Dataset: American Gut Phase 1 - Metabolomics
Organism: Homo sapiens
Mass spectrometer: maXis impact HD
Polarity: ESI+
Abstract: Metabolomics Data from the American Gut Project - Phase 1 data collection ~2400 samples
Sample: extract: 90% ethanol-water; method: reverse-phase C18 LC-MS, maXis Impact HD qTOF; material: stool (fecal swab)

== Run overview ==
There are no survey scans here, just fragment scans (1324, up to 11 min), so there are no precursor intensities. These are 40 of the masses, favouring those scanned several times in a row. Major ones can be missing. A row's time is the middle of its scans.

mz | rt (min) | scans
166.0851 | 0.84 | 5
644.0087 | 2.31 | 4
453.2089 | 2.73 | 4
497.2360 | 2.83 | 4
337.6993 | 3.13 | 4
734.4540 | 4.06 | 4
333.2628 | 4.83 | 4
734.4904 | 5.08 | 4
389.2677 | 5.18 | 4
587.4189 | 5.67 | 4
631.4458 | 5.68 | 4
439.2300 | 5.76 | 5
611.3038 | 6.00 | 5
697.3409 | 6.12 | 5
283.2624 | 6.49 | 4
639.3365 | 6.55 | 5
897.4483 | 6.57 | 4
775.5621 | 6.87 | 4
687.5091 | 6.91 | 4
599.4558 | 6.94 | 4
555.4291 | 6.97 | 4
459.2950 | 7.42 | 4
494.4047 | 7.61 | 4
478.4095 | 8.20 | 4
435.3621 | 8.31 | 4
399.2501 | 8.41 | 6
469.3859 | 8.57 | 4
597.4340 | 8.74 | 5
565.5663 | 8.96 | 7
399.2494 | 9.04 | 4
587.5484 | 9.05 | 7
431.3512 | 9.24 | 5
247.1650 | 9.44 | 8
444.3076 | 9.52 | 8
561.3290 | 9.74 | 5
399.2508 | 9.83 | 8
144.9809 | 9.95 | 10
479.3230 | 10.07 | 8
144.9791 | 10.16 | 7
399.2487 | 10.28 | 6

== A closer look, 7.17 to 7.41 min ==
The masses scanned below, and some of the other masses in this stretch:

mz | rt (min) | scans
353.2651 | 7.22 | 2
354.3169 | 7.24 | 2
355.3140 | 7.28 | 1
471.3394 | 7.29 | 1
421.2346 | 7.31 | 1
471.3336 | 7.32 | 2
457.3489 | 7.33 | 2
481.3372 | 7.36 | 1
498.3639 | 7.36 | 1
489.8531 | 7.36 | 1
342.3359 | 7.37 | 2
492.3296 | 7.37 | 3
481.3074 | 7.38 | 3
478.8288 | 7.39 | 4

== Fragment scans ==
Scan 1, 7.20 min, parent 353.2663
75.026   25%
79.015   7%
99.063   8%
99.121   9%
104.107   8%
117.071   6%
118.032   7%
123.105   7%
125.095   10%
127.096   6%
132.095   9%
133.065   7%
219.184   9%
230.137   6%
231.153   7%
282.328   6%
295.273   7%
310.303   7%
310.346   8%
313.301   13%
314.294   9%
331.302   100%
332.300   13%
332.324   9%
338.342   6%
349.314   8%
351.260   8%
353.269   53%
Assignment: Best ion formula, uncertain: C21H37O4+. This scan alone may not settle the call. Some main peaks are unassigned, so the spectrum may be mixed.

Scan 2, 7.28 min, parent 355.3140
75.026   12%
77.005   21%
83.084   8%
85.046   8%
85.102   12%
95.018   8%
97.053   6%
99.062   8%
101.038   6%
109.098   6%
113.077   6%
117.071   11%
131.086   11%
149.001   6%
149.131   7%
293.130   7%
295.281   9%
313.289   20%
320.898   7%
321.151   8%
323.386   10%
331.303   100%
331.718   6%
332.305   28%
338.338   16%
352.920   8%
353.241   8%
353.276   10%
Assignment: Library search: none. No formula scored well. Low-mass fragments fit 131.086 C10H11+, 101.038 C8H5+, 85.102 C6H13+.

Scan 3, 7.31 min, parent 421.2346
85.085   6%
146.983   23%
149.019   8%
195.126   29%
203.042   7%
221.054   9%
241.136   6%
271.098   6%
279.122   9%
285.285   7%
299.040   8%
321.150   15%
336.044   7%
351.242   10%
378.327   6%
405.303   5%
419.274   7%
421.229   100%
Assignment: Best ion formula, uncertain: C18H39NaO7P+.

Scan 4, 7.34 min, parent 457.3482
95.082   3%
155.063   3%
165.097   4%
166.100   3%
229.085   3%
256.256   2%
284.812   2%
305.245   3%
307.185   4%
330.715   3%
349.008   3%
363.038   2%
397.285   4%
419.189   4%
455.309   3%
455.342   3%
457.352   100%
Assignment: Best ion formula, uncertain: C24H50NaO6+. Another ion of the same compound would help confirm this.

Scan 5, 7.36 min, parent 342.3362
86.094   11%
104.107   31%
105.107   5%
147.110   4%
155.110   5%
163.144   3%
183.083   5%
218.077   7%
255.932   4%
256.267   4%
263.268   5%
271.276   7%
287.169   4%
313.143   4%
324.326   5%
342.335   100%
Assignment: Ion C21H44NO2+, likely [M+H]+ of C21H43NO2; structure open.

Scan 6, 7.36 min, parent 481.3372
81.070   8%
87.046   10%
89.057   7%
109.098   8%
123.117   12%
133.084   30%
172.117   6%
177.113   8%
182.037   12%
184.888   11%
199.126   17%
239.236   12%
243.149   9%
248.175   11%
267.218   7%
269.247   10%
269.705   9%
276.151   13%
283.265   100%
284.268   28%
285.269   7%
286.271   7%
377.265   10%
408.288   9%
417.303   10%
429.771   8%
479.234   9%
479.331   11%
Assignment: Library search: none. No formula scored well. Low-mass fragments fit 123.117 C9H15+, 81.070 C6H9+.

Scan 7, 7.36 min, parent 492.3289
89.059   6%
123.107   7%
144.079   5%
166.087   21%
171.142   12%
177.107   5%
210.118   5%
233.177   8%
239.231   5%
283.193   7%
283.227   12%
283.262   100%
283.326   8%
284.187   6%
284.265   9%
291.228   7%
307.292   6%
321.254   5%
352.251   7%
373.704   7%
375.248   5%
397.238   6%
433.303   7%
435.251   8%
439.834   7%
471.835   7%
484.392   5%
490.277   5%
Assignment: Best ion formula, uncertain: C28H46NO6+. This scan alone may not settle the call.
Annotated peaks:
m/z 283.227 C17H31O3+
m/z 283.262 C18H35O2+
m/z 397.238 C25H33O4+

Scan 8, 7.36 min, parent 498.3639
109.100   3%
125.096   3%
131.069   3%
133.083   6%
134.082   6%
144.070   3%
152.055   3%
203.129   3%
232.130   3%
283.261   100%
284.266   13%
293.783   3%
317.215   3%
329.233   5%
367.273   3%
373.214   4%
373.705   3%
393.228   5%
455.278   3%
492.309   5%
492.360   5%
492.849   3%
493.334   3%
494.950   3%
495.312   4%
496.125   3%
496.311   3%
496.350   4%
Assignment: Best ion formula, uncertain: C24H52NO9+. This spectrum alone may not be enough to confirm it. Some main peaks are unassigned, so the spectrum may be mixed.

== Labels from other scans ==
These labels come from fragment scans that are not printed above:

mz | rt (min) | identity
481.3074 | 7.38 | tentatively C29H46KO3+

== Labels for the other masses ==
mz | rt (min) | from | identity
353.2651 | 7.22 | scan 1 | tentatively C21H37O4+ (the spectrum may be mixed)
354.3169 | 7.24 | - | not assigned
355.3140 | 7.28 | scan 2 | not assigned
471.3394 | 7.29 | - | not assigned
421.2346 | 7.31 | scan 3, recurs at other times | tentatively C18H39NaO7P+ (perhaps background, or a peak's tail)
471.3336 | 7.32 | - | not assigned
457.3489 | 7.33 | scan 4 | tentatively C24H50NaO6+
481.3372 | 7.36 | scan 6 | not assigned
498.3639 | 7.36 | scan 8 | tentatively C24H52NO9+ (the spectrum may be mixed)
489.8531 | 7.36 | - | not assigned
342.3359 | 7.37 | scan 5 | probably C21H43NO2 [M+H]+
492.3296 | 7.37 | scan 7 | tentatively C28H46NO6+
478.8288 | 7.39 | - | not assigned